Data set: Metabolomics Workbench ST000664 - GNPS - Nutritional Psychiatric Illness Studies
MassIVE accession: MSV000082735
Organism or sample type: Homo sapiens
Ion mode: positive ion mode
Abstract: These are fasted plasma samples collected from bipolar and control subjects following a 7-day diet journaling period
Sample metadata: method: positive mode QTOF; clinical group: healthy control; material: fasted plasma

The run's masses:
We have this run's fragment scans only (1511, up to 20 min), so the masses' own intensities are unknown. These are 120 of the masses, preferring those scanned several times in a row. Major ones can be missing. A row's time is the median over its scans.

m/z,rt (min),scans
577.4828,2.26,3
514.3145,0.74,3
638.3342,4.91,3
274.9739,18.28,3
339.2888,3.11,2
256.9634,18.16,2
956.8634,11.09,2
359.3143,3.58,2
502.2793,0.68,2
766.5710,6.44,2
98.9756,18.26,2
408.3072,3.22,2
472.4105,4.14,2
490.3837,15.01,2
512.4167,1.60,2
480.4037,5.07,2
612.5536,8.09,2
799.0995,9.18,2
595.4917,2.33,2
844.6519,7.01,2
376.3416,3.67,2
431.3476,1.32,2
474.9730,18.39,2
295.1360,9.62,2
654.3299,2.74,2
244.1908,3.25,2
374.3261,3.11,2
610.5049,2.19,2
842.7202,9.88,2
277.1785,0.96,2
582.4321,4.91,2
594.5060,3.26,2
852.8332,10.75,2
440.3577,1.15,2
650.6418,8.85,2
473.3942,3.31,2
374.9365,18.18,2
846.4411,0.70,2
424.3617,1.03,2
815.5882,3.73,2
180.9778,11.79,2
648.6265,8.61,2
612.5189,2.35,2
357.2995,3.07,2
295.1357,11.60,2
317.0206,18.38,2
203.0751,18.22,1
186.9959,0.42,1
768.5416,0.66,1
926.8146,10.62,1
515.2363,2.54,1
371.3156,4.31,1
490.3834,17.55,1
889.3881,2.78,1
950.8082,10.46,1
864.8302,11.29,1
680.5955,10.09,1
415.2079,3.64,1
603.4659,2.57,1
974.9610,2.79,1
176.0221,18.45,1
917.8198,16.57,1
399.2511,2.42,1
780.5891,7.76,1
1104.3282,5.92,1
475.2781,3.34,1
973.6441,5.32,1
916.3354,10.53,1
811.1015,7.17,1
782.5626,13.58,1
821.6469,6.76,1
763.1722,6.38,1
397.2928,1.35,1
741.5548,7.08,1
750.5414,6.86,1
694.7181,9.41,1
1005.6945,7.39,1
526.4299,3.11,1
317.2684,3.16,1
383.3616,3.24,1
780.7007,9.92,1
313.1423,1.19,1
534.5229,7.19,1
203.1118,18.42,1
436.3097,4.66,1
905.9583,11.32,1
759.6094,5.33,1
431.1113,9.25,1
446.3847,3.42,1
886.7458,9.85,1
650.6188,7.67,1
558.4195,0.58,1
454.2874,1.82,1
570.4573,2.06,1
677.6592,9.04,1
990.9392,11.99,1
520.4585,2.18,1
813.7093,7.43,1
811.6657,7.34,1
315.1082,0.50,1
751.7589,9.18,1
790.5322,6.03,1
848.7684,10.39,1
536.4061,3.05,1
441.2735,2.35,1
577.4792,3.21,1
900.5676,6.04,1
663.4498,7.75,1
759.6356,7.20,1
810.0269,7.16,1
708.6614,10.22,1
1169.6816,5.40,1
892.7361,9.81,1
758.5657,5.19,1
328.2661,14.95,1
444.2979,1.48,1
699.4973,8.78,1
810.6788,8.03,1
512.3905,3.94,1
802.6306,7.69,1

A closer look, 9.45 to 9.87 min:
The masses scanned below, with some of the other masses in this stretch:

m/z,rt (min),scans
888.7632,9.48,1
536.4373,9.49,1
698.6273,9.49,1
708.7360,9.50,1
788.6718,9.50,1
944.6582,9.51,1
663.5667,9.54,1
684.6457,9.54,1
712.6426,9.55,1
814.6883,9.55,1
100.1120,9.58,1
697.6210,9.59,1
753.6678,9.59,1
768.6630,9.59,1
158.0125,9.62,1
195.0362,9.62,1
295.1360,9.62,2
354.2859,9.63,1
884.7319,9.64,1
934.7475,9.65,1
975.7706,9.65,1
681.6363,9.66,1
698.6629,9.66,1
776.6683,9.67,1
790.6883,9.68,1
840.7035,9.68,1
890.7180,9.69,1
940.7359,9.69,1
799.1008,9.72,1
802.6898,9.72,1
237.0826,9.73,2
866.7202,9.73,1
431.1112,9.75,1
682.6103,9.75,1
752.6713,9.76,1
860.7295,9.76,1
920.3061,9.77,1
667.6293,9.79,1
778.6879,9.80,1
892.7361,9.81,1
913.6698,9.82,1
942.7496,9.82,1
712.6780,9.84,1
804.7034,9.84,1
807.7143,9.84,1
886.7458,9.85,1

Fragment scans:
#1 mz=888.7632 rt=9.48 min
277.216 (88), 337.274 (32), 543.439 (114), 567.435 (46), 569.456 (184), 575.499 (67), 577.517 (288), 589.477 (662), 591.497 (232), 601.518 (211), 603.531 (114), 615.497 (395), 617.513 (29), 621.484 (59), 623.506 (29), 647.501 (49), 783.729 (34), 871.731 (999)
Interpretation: Composition C55H102NO7+; not identified further.

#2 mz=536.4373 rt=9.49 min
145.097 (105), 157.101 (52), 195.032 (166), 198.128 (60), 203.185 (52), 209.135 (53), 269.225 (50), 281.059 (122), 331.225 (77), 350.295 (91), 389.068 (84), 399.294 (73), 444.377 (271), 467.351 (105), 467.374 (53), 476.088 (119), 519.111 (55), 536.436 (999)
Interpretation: Low-mass fragments fit 157.101 C12H13+, 145.097 C6H13N2O2+. Formula: undetermined. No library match.

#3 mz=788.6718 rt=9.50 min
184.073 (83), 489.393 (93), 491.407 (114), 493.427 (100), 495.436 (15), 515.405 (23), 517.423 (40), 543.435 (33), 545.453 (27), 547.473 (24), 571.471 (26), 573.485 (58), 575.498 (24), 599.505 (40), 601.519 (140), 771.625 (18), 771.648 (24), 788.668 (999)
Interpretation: triacylglycerol; TG 46:4; C49H86O6; [M+NH4]+. Sum composition; the individual chains are not resolved.
Fragment ions: 771.648 = C49H87O6+ (loss of NH3); 601.519 = C39H69O4+; 599.505 = C39H67O4+; 571.471 = C37H63O4+; 547.473 = C35H63O4+; 517.423 = C33H57O4+; 493.427 = C31H57O4+; 489.393 = C31H53O4+

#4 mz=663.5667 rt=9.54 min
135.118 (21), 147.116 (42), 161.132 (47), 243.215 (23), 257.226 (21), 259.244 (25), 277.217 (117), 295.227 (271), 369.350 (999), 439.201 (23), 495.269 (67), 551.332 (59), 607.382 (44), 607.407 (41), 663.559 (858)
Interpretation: Tentative formulas, best first: C45H75O3+, score 0.30; C40H75N2O5+, score 0.17. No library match.

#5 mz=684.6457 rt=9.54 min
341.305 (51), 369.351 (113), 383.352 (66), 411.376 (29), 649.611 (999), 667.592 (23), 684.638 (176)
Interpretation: Best ion formula, uncertain: C42H86NO5+.
Fragment ions: 649.611 = C42H81O4+ (loss of H2O + NH3); 383.352 = C24H47O3+; 369.351 = C27H45+; 341.305 = C21H41O3+

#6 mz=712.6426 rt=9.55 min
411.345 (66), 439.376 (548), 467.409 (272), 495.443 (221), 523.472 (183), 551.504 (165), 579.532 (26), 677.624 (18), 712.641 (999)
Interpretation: triacylglycerol; TG 40:0; C43H82O6; [M+NH4]+. Sum composition; the individual chains are not resolved.
Fragment ions: 712.641 = precursor; 579.532 = C37H71O4+; 551.504 = C35H67O4+; 523.472 = C33H63O4+; 495.443 = C31H59O4+; 467.409 = C29H55O4+

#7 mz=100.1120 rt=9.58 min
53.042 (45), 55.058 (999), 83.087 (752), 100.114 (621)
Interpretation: Composition C6H14N+; not identified further.

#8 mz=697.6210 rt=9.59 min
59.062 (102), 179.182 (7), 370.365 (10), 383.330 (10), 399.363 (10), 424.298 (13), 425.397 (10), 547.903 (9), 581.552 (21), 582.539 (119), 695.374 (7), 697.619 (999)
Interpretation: Likely inorganic or metal-containing ion. This scan alone may not settle the call.

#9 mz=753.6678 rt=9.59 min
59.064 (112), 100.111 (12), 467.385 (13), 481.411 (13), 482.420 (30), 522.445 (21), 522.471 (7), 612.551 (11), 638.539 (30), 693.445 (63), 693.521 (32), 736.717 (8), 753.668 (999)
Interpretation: Composition C45H89N2O6+; not identified further. This ion alone may not settle the call.

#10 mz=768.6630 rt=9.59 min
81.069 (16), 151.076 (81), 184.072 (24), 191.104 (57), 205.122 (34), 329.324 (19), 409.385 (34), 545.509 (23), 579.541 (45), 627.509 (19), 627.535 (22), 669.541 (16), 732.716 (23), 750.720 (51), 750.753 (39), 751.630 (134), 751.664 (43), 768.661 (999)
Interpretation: Formula: undetermined. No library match.

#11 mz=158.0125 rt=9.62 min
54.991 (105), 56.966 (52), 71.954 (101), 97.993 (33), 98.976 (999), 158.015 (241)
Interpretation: Likely inorganic or metal-containing ion.

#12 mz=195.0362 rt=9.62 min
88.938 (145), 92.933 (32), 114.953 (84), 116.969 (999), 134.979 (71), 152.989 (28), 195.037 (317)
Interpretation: Likely inorganic or metal-containing ion.

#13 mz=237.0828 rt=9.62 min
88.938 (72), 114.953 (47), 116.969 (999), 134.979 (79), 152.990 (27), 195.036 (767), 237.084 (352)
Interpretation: Likely inorganic or metal-containing ion.

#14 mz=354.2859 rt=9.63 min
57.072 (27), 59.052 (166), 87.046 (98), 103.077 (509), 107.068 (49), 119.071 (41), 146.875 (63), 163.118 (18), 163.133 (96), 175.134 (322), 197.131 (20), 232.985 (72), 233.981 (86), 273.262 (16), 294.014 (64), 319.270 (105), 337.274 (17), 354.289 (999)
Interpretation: Low-mass fragments fit 163.133 C8H19O3+, 119.071 C5H11O3+. Formula: undetermined. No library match.

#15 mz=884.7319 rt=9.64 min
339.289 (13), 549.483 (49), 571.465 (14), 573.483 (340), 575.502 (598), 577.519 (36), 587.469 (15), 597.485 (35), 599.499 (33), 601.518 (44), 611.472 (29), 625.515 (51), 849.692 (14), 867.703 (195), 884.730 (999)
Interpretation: Best ion formula, uncertain: C55H98NO7+.
Fragment ions: 884.730 = precursor; 867.703 = C55H95O7+ (loss of NH3); 611.472 = C39H63O5+; 601.518 = C39H69O4+; 597.485 = C39H65O4+; 577.519 = C37H69O4+; 575.502 = C37H67O4+

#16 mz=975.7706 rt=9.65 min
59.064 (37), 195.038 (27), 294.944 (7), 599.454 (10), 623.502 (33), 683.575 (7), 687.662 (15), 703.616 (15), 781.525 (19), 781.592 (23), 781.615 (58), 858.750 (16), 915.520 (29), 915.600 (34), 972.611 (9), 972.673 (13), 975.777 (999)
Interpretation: Best ion formula, uncertain: C61H103N2O7+. This ion alone may not settle the call.
Fragment ions: 975.777 = precursor; 858.750 = C58H98O4+•; 781.615 = C48H81N2O6+; 781.592 = C48H79NO7+•; 703.616 = C47H79N2O2+; 599.454 = C37H61NO5+•

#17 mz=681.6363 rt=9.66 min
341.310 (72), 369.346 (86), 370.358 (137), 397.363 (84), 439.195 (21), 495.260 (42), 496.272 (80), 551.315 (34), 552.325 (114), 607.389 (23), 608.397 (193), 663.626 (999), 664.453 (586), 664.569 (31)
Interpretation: Composition C43H85O5+; not identified further. This scan alone may not settle the call.

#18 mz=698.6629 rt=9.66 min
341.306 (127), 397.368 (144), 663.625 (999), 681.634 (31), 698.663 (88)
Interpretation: Composition C43H88NO5+; not identified further. This scan alone may not settle the call.

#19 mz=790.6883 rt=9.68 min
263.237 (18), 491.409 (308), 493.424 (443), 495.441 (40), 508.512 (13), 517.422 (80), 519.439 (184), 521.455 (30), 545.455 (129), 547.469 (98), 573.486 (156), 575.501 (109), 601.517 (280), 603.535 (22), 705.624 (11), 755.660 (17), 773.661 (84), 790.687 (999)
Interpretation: [M+NH4]+ of TG 46:3, C49H88O6 (rule-based lipid annotation). Sum composition; the individual chains are not resolved.
Fragment ions: 790.687 = precursor; 603.535 = C39H71O4+; 601.517 = C39H69O4+; 575.501 = C37H67O4+; 573.486 = C37H65O4+; 545.455 = C35H61O4+; 521.455 = C33H61O4+; 519.439 = C33H59O4+; 495.441 = C31H59O4+; 493.424 = C31H57O4+; 491.409 = C31H55O4+; 263.237 = C18H31O+

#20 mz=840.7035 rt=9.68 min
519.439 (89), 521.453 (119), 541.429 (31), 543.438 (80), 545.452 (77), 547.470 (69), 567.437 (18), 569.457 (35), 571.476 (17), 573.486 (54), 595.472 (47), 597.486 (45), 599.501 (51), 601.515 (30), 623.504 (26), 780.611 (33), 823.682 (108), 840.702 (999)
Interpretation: triacylglycerol; TG 50:6; C53H90O6; [M+NH4]+.
Fragment ions: 840.702 = precursor; 823.682 = C53H91O6+ (loss of NH3); 623.504 = C41H67O4+; 599.501 = C39H67O4+; 597.486 = C39H65O4+; 595.472 = C39H63O4+; 573.486 = C37H65O4+; 571.476 = C37H63O4+; 569.457 = C37H61O4+; 547.470 = C35H63O4+; 541.429 = C35H57O4+; 519.439 = C33H59O4+

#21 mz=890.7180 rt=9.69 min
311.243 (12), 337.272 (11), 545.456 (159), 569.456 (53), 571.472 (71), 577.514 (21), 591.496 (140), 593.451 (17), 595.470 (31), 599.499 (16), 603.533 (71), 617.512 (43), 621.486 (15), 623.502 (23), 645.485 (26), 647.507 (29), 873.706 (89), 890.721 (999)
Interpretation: Best ion formula, uncertain: C57H96NO6+.
Fragment ions: 890.721 = precursor; 647.507 = C43H67O4+; 645.485 = C43H65O4+; 623.502 = C41H67O4+; 621.486 = C41H65O4+; 617.512 = C39H69O5+; 603.533 = C39H71O4+; 595.470 = C39H63O4+; 591.496 = C37H67O5+; 571.472 = C37H63O4+; 569.456 = C37H61O4+; 545.456 = C35H61O4+

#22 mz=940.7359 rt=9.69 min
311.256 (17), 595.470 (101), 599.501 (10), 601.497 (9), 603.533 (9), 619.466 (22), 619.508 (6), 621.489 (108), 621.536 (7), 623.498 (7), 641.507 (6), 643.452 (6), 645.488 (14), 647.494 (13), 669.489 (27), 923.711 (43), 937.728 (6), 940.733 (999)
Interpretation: [M+NH4]+ of TG 58:12, C61H94O6 (rule-based lipid annotation). Only the total of carbons and double bonds is known.
Fragment ions: 940.733 = precursor; 923.711 = C61H95O6+ (loss of NH3); 669.489 = C45H65O4+; 647.494 = C42H65NO4+•; 645.488 = C43H65O4+; 621.489 = C41H65O4+; 619.508 = C42H67O3+; 603.533 = C39H71O4+; 601.497 = C42H65O2+; 599.501 = C39H67O4+; 595.470 = C39H63O4+

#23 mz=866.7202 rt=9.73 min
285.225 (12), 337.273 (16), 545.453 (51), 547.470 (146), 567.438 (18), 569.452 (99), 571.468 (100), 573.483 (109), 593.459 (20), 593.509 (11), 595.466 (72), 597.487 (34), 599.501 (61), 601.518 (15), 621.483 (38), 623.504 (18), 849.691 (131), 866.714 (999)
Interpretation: Formula only (level 4): ion C55H96NO6+; adduct uncertain.
Fragment ions: 623.504 = C41H67O4+; 601.518 = C39H69O4+; 599.501 = C39H67O4+; 597.487 = C39H65O4+; 593.459 = C39H61O4+; 547.470 = C35H63O4+; 337.273 = C21H37O3+

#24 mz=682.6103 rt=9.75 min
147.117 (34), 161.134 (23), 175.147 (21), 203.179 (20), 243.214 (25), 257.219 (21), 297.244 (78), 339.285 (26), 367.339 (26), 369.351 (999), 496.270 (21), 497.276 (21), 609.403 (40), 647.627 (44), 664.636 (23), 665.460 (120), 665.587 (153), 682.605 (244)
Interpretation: [M+NH4]+ of CE 18:2;O, C45H76O3.
Fragment ions: 665.587 = C45H77O3+ (loss of NH3); 369.351 = C27H45+; 297.244 = C18H33O3+

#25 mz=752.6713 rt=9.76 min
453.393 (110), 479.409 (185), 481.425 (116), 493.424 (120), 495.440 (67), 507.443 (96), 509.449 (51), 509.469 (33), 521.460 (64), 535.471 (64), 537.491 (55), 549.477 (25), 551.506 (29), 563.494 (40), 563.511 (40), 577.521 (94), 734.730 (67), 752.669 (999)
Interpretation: The ion is best explained as C46H90NO6+.
Fragment ions: 752.669 = precursor; 577.521 = C37H69O4+; 563.494 = C35H65NO4+•; 551.506 = C35H67O4+; 549.477 = C34H63NO4+•; 537.491 = C34H65O4+; 535.471 = C34H63O4+; 521.460 = C33H61O4+; 507.443 = C32H59O4+; 495.440 = C31H59O4+; 493.424 = C31H57O4+; 481.425 = C30H57O4+; 479.409 = C30H55O4+; 453.393 = C28H53O4+

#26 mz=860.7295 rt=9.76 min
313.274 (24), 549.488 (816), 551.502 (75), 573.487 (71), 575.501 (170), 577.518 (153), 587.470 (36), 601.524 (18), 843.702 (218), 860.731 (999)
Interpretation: C53H98NO7+; most likely C53H94O7 as [M+NH4]+. No structure assigned.
Fragment ions: 860.731 = precursor; 587.470 = C37H63O5+; 577.518 = C37H69O4+; 575.501 = C37H67O4+; 573.487 = C37H65O4+; 551.502 = C35H67O4+; 549.488 = C35H65O4+

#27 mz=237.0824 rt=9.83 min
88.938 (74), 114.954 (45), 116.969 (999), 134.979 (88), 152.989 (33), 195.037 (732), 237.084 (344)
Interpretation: Likely inorganic or metal-containing ion.

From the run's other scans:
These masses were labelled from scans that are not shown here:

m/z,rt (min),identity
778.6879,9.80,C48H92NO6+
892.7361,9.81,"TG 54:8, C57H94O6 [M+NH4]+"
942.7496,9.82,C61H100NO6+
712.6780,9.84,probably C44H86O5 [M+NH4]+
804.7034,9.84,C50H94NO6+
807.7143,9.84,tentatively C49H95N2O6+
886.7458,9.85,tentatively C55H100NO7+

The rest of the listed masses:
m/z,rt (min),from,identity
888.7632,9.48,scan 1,probably C55H102NO7+
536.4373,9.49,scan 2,unknown
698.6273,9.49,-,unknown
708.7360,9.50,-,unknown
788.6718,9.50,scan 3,"TG 46:4, C49H86O6 [M+NH4]+"
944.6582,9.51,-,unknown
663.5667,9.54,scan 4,unknown
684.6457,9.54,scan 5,tentatively C42H86NO5+
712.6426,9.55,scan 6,"TG 40:0, C43H82O6 [M+NH4]+"
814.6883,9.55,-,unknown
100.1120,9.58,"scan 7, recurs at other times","probably C6H14N+ (perhaps background, or a peak's tail)"
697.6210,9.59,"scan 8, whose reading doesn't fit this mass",unknown
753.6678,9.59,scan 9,probably C45H89N2O6+
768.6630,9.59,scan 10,unknown
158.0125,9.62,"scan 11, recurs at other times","probably an inorganic or metal-containing ion (perhaps background, or a peak's tail)"
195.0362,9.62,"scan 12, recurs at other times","probably an inorganic or metal-containing ion (perhaps background, or a peak's tail)"
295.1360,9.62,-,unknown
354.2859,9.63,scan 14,unknown
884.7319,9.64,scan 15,tentatively C55H98NO7+
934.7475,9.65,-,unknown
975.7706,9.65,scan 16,tentatively C61H103N2O7+
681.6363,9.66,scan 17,probably C43H85O5+
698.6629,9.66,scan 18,probably C43H88NO5+
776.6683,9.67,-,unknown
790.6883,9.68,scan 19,"TG 46:3, C49H88O6 [M+NH4]+"
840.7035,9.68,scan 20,"TG 50:6, C53H90O6 [M+NH4]+"
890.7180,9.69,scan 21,tentatively C57H96NO6+
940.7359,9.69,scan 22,"TG 58:12, C61H94O6 [M+NH4]+"
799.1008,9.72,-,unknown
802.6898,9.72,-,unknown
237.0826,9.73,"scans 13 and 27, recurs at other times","probably an inorganic or metal-containing ion (perhaps background, or a peak's tail)"
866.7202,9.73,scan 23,C55H96NO6+
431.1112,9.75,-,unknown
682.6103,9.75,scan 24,"CE 18:2;O, C45H76O3 [M+NH4]+"
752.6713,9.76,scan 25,C46H90NO6+
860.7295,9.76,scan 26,probably C53H94O7 [M+NH4]+
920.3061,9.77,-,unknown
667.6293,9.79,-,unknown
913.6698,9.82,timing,probably [M+K]+ of the molecule that gives 892.7361 (TG 54:8)

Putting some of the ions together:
- At 9.81 min, 2 masses probably come from one molecule, TG 54:8 (C57H94O6): 892.7361 [M+NH4]+ and 913.6698 [M+K]+.